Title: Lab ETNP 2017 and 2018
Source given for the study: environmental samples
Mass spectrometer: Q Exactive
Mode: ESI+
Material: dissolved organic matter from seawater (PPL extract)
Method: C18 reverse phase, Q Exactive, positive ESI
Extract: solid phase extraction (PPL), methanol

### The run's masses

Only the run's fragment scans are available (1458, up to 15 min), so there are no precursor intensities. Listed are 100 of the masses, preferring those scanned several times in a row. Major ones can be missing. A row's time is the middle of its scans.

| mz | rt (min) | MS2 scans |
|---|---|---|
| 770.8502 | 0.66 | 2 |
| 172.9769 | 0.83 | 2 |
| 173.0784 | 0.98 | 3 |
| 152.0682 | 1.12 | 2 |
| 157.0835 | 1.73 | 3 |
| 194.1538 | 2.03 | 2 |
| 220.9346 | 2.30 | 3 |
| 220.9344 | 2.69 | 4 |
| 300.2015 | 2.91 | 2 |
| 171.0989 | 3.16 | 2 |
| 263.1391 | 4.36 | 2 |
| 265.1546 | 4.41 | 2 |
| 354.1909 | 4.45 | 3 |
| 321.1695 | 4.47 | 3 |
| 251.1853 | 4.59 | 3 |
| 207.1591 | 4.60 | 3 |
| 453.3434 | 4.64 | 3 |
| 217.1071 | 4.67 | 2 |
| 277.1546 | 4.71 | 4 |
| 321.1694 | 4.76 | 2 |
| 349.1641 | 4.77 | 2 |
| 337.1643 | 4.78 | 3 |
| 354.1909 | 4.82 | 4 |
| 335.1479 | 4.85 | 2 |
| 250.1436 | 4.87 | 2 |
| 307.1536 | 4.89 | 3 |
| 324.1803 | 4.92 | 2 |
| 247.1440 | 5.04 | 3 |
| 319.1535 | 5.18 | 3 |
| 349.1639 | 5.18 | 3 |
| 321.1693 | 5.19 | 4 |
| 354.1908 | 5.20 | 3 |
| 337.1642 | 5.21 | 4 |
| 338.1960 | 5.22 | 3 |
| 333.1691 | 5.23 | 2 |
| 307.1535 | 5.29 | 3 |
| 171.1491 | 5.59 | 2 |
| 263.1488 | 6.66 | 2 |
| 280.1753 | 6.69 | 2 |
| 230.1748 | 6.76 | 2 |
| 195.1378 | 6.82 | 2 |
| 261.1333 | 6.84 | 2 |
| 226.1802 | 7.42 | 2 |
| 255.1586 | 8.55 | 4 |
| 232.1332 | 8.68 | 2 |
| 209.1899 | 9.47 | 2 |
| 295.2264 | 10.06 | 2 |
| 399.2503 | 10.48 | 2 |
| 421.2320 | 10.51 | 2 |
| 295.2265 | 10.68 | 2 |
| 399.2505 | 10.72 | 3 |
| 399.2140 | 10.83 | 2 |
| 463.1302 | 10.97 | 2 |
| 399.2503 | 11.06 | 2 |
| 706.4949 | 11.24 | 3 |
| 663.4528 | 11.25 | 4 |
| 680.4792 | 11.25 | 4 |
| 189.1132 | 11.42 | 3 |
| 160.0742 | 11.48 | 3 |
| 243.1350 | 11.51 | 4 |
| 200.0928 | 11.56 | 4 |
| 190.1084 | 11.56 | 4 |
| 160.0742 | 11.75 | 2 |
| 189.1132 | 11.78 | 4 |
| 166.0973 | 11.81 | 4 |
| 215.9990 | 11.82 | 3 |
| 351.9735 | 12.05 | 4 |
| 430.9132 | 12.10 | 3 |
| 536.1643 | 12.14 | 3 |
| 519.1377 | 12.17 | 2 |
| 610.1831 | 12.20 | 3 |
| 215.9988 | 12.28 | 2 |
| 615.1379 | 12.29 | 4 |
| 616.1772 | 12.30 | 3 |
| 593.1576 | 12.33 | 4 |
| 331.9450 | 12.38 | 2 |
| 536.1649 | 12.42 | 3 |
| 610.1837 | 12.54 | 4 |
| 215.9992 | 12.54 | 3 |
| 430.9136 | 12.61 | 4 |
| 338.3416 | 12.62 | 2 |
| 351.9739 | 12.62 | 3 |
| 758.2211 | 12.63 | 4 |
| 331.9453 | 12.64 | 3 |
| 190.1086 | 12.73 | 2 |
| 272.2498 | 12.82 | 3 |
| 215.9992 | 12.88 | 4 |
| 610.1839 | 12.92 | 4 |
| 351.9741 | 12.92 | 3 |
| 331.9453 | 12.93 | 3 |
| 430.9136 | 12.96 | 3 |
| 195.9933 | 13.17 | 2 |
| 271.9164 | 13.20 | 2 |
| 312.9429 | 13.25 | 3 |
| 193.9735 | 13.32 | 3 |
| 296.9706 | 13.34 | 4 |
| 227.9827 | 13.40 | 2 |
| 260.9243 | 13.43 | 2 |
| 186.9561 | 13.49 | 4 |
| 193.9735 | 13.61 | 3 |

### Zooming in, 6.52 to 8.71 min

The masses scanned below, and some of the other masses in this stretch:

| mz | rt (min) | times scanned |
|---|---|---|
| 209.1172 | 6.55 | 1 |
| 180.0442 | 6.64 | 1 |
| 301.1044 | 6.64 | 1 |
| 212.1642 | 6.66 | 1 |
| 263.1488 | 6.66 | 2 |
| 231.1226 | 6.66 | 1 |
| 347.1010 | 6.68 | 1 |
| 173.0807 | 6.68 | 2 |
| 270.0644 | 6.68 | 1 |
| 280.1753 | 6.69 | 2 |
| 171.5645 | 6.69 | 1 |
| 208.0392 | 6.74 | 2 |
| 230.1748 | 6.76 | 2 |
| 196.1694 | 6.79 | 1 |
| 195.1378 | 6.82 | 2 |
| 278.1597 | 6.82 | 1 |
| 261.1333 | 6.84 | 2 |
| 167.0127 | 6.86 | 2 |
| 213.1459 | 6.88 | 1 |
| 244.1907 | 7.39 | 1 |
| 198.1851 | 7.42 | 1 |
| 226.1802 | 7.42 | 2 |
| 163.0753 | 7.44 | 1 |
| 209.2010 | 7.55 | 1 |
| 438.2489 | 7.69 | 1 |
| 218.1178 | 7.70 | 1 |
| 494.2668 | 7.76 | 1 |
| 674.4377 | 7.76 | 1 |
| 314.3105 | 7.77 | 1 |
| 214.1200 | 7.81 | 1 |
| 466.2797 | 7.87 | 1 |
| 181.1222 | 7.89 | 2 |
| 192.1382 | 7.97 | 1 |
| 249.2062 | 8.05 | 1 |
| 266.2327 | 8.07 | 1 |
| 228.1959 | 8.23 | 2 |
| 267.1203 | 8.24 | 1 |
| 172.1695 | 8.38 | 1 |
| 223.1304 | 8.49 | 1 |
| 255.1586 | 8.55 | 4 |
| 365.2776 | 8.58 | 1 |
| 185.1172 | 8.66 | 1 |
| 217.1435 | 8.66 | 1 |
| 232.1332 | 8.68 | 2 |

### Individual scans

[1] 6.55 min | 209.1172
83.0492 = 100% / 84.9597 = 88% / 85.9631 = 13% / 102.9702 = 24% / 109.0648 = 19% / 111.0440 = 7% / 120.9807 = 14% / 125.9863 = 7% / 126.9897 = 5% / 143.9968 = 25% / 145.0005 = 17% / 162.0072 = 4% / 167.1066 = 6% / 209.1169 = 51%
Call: Ion formula C12H17O3+; adduct and structure open. Much of the strong signal is not assigned to this ion.

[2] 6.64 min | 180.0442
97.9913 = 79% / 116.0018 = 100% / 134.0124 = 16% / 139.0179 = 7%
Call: Reads as calcium adduct ion (CaC6H10N3O+).

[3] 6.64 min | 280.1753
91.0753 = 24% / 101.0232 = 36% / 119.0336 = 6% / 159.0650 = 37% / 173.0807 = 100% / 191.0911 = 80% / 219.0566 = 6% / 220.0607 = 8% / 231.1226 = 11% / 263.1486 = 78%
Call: Ion C12H26NO6+, likely [M+NH4]+ of C12H22O6; structure open.
Possible structures for C12H22O6 [M+NH4]+ (probability):
  15% bis(2-methoxypropyl) butanedioate, COC(C)COC(=O)CCC(=O)OCC(C)OC
  13% bis(3-methoxypropyl) butanedioate, COCCCOC(=O)CCC(=O)OCCCOC (in silico)
  3% bis(2-methoxypropyl) 2-methylpropanedioate, COC(C)COC(=O)C(C)C(=O)OCC(C)OC
  3% bis(1-methoxypropan-2-yl) butanedioate, COCC(C)OC(=O)CCC(=O)OC(C)COC (in silico)
  66% something else
Assigned peaks:
  m/z 91.0753 C4H11O2+
  m/z 101.0232 C4H5O3+
  m/z 119.0336 C4H7O4+
  m/z 191.0911 C8H15O5+
  m/z 231.1226 C11H19O5+
  m/z 263.1486 C12H23O6+

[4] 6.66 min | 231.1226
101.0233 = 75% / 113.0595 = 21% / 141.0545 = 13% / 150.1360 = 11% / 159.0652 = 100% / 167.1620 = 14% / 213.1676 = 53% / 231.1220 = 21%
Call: Ion formula probably C11H19O5+.
Assigned peaks:
  m/z 101.0233 C4H5O3+
  m/z 113.0595 C6H9O2+
  m/z 141.0545 C7H9O3+
  m/z 159.0652 C7H11O4+
  m/z 231.1220 C11H19O5+ precursor

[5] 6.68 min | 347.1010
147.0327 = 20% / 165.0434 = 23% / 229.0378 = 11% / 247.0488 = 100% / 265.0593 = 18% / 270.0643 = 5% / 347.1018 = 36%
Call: Reads as calcium adduct ion (CaC13H23O8+).

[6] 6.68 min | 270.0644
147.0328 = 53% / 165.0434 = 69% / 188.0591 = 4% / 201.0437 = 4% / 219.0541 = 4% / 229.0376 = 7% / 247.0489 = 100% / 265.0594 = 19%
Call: Reads as calcium adduct ion (CaC10H16NO5+).

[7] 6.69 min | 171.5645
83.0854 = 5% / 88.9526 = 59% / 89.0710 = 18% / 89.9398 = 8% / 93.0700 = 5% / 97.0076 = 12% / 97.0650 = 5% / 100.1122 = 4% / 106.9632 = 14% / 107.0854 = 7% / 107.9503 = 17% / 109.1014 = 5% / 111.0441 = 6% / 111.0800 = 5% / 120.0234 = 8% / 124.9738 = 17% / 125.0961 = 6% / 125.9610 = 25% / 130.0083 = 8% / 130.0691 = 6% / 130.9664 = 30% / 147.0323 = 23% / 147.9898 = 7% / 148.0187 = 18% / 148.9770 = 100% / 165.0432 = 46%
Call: Unassigned.

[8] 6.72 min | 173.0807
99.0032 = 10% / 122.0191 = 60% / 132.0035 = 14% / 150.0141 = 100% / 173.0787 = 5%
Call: Ion formula probably C8H13O4+. This ion alone may not settle the call. Much of the strong signal is not assigned to this ion.

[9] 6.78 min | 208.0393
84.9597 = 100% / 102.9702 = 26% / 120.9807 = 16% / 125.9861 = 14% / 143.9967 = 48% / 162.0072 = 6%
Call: Reads as calcium adduct ion (CaC7H10N3O2+).

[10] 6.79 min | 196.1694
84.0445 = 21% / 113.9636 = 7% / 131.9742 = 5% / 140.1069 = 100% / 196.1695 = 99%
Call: Ion C12H22NO+, likely [M+H]+ of C12H21NO; structure open.
Assigned peaks:
  m/z 84.0445 C4H6NO+
  m/z 140.1069 C8H14NO+
  m/z 196.1695 C12H22NO+ precursor

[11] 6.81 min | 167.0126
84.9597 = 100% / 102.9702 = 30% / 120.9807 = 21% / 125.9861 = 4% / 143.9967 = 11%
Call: Reads as inorganic or metal-containing ion.

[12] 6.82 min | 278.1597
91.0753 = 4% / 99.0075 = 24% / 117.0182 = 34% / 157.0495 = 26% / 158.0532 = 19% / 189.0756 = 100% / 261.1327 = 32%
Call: Ion C12H24NO6+, likely [M+NH4]+ of C12H20O6; structure open.
Assigned peaks:
  m/z 91.0753 C4H11O2+
  m/z 99.0075 C4H3O3+
  m/z 117.0182 C4H5O4+
  m/z 189.0756 C8H13O5+
  m/z 261.1327 C12H21O6+

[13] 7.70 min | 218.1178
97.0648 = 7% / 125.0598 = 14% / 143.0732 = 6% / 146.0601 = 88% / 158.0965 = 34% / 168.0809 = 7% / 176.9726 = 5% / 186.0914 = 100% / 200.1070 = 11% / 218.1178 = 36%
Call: Ion C13H16NO2+, likely [M+H]+ of C13H15NO2; structure open.
Assigned peaks:
  m/z 97.0648 C6H9O+
  m/z 125.0598 C7H9O2+
  m/z 146.0601 C9H8NO+
  m/z 158.0965 C11H12N+
  m/z 168.0809 C12H10N+
  m/z 186.0914 C12H12NO+
  m/z 200.1070 C13H14NO+
  m/z 218.1178 C13H16NO2+ precursor

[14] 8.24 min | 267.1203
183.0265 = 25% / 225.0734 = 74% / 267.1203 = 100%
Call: Ion C12H20NaO5+, likely [M+Na]+ of C12H20O5; structure open.
Assigned peaks:
  m/z 183.0265 C6H8NaO5+
  m/z 225.0734 C9H14NaO5+
  m/z 267.1203 C12H20NaO5+ precursor

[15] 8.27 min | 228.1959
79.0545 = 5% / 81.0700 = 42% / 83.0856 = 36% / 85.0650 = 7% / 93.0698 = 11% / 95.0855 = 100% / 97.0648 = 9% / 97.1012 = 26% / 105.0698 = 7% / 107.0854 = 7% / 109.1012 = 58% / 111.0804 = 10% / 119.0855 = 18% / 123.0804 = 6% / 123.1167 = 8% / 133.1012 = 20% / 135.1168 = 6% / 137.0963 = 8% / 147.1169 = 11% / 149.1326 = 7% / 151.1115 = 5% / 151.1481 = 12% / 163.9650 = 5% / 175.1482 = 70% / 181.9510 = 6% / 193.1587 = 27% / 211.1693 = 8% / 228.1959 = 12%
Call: Ion formula C13H26NO2+; adduct and structure open.
Assigned peaks:
  m/z 79.0545 C6H7+
  m/z 81.0700 C6H9+
  m/z 83.0856 C6H11+
  m/z 85.0650 C5H9O+
  m/z 93.0698 C7H9+
  m/z 95.0855 C7H11+
  m/z 97.0648 C6H9O+
  m/z 97.1012 C7H13+
  m/z 105.0698 C8H9+
  m/z 107.0854 C8H11+
  m/z 109.1012 C8H13+
  m/z 111.0804 C7H11O+
  m/z 119.0855 C9H11+
  m/z 123.0804 C8H11O+
  m/z 123.1167 C9H15+
  m/z 133.1012 C10H13+
  m/z 135.1168 C10H15+
  m/z 147.1169 C11H15+
  m/z 149.1326 C11H17+
  m/z 151.1115 C10H15O+
  m/z 151.1481 C11H19+
  m/z 175.1482 C13H19+
  m/z 193.1587 C13H21O+
  m/z 211.1693 C13H23O2+
  m/z 228.1959 C13H26NO2+ precursor

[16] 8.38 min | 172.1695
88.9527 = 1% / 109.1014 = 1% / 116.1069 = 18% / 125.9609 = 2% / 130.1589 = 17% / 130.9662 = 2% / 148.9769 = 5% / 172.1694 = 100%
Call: Ion C10H22NO+, likely [M+H]+ of C10H21NO; structure open.
Possible structures for C10H21NO [M+H]+ (probability):
  17% N,N-Dibutylacetamide, CCCCN(CCCC)C(C)=O
  83% something else
Assigned peaks:
  m/z 109.1014 C8H13+
  m/z 116.1069 C6H14NO+
  m/z 130.1589 C8H20N+
  m/z 172.1694 C10H22NO+ precursor

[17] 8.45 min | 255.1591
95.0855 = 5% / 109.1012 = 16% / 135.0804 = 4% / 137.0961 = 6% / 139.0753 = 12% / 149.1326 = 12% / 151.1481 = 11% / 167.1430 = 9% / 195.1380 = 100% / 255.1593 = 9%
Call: Ion formula C14H23O4+; adduct and structure open.
Assigned peaks:
  m/z 95.0855 C7H11+
  m/z 109.1012 C8H13+
  m/z 135.0804 C9H11O+
  m/z 137.0961 C9H13O+
  m/z 139.0753 C8H11O2+
  m/z 149.1326 C11H17+
  m/z 151.1481 C11H19+
  m/z 167.1430 C11H19O+
  m/z 195.1380 C12H19O2+
  m/z 255.1593 C14H23O4+ precursor

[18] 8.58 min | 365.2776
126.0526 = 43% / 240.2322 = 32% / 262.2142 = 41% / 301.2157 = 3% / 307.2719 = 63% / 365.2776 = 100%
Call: [M+Na]+ of C19H38N2O3: Lauramidopropyl betaine, CCCCCCCCCCCC(=O)NCCC[N+](C)(C)CC(=O)[O-], or an isomer much like it.
Assigned peaks:
  m/z 126.0526 C4H9NNaO2+
  m/z 240.2322 C15H30NO+
  m/z 262.2142 C15H29NNaO+
  m/z 307.2719 C17H36N2NaO+
  m/z 365.2776 C19H38N2NaO3+ precursor

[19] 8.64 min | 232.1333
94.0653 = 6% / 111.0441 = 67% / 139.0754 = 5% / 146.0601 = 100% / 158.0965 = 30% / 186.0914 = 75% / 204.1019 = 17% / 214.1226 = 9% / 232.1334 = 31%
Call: Ion C14H18NO2+, likely [M+H]+ of C14H17NO2; structure open.
Assigned peaks:
  m/z 94.0653 C6H8N+
  m/z 111.0441 C6H7O2+
  m/z 139.0754 C8H11O2+
  m/z 146.0601 C9H8NO+
  m/z 158.0965 C11H12N+
  m/z 186.0914 C12H12NO+
  m/z 204.1019 C12H14NO2+
  m/z 214.1226 C14H16NO+
  m/z 232.1334 C14H18NO2+ precursor

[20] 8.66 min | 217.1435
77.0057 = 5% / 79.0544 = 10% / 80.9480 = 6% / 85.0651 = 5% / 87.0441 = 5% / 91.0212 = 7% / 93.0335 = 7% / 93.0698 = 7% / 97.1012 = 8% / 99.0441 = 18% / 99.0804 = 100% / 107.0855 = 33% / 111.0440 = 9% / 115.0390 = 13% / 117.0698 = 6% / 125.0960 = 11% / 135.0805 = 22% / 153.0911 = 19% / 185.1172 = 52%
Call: Ion C11H21O4+, likely [M+H]+ of C11H20O4; structure open.
Assigned peaks:
  m/z 79.0544 C6H7+
  m/z 85.0651 C5H9O+
  m/z 87.0441 C4H7O2+
  m/z 93.0335 C6H5O+
  m/z 93.0698 C7H9+
  m/z 97.1012 C7H13+
  m/z 99.0441 C5H7O2+
  m/z 99.0804 C6H11O+
  m/z 107.0855 C8H11+
  m/z 111.0440 C6H7O2+
  m/z 115.0390 C5H7O3+
  m/z 117.0698 C9H9+
  m/z 125.0960 C8H13O+
  m/z 135.0805 C9H11O+
  m/z 153.0911 C9H13O2+
  m/z 185.1172 C10H17O3+

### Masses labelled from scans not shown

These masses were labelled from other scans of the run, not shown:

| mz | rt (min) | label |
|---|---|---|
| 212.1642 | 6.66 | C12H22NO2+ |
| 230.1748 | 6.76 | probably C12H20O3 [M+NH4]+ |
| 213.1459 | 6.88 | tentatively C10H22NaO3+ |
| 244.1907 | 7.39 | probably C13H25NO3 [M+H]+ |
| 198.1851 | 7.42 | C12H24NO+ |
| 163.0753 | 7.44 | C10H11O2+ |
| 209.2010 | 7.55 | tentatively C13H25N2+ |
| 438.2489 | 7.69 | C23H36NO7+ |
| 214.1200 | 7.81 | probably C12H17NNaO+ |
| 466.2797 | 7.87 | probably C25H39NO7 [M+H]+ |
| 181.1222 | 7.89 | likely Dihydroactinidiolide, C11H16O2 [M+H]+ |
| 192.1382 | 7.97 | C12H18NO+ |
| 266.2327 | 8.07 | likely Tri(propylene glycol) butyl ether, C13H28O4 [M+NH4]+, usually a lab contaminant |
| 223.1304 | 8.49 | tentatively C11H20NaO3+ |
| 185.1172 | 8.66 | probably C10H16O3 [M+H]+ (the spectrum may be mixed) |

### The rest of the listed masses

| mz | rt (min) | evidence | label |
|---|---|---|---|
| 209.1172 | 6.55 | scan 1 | probably C12H17O3+ (the spectrum may be mixed) |
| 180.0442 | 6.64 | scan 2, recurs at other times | probably a calcium adduct ion (perhaps background, or a peak's tail) |
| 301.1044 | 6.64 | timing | probably [M+K]+ of the molecule that gives 280.1753 (C12H22O6) |
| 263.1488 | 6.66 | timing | probably [M+H]+ of the molecule that gives 280.1753 (C12H22O6) |
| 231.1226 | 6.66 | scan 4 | tentatively C11H19O5+ |
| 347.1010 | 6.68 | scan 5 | probably a calcium adduct ion |
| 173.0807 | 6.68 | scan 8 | tentatively C8H13O4+ (the spectrum may be mixed) |
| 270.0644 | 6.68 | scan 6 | probably a calcium adduct ion |
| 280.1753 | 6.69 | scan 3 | probably C12H22O6 [M+NH4]+ |
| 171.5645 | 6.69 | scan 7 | unknown |
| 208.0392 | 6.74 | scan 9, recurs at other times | probably a calcium adduct ion (perhaps background, or a peak's tail) |
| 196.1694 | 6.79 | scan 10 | probably C12H21NO [M+H]+ |
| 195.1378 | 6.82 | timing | probably [M+H-H2O]+ of the molecule that gives 230.1748 (C12H20O3) |
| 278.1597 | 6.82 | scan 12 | probably C12H20O6 [M+NH4]+ |
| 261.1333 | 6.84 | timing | probably [M+H]+ of the molecule that gives 278.1597 (C12H20O6) |
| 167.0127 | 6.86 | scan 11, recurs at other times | probably an inorganic or metal-containing ion (perhaps background, or a peak's tail) |
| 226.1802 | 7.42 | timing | probably [M+H-H2O]+ of the molecule that gives 244.1907 (C13H25NO3) |
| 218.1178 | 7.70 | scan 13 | probably C13H15NO2 [M+H]+ |
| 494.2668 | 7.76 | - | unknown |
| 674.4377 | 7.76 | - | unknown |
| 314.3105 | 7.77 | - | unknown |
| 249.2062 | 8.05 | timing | probably [M+H]+ of the molecule that gives 266.2327 (likely Tri(propylene glycol) butyl ether), usually a lab contaminant |
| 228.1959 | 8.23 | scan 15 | C13H26NO2+ |
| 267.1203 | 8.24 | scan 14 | probably C12H20O5 [M+Na]+ |
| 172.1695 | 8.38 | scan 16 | probably C10H21NO [M+H]+ |
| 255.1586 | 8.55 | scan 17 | C14H23O4+ |
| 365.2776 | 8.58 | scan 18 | Lauramidopropyl betaine or an isomer, C19H38N2O3 [M+Na]+, usually a lab contaminant |
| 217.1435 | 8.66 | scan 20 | probably C11H20O4 [M+H]+ |
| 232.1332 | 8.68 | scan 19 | probably C14H17NO2 [M+H]+ |

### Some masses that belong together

- At 6.69 min, 3 masses probably come from one molecule, C12H22O6: 280.1753 [M+NH4]+, 263.1488 [M+H]+ and 301.1044 [M+K]+.
- At 6.76 min, 2 masses probably come from one molecule, C12H20O3: 230.1748 [M+NH4]+ and 195.1378 [M+H-H2O]+.
- At 6.82 min, 2 masses probably come from one molecule, C12H20O6: 278.1597 [M+NH4]+ and 261.1333 [M+H]+.
- At 7.39 min, 2 masses probably come from one molecule, C13H25NO3: 244.1907 [M+H]+ and 226.1802 [M+H-H2O]+.
- At 8.07 min, 2 masses probably come from one molecule, likely Tri(propylene glycol) butyl ether (C13H28O4), usually a lab contaminant: 266.2327 [M+NH4]+ and 249.2062 [M+H]+.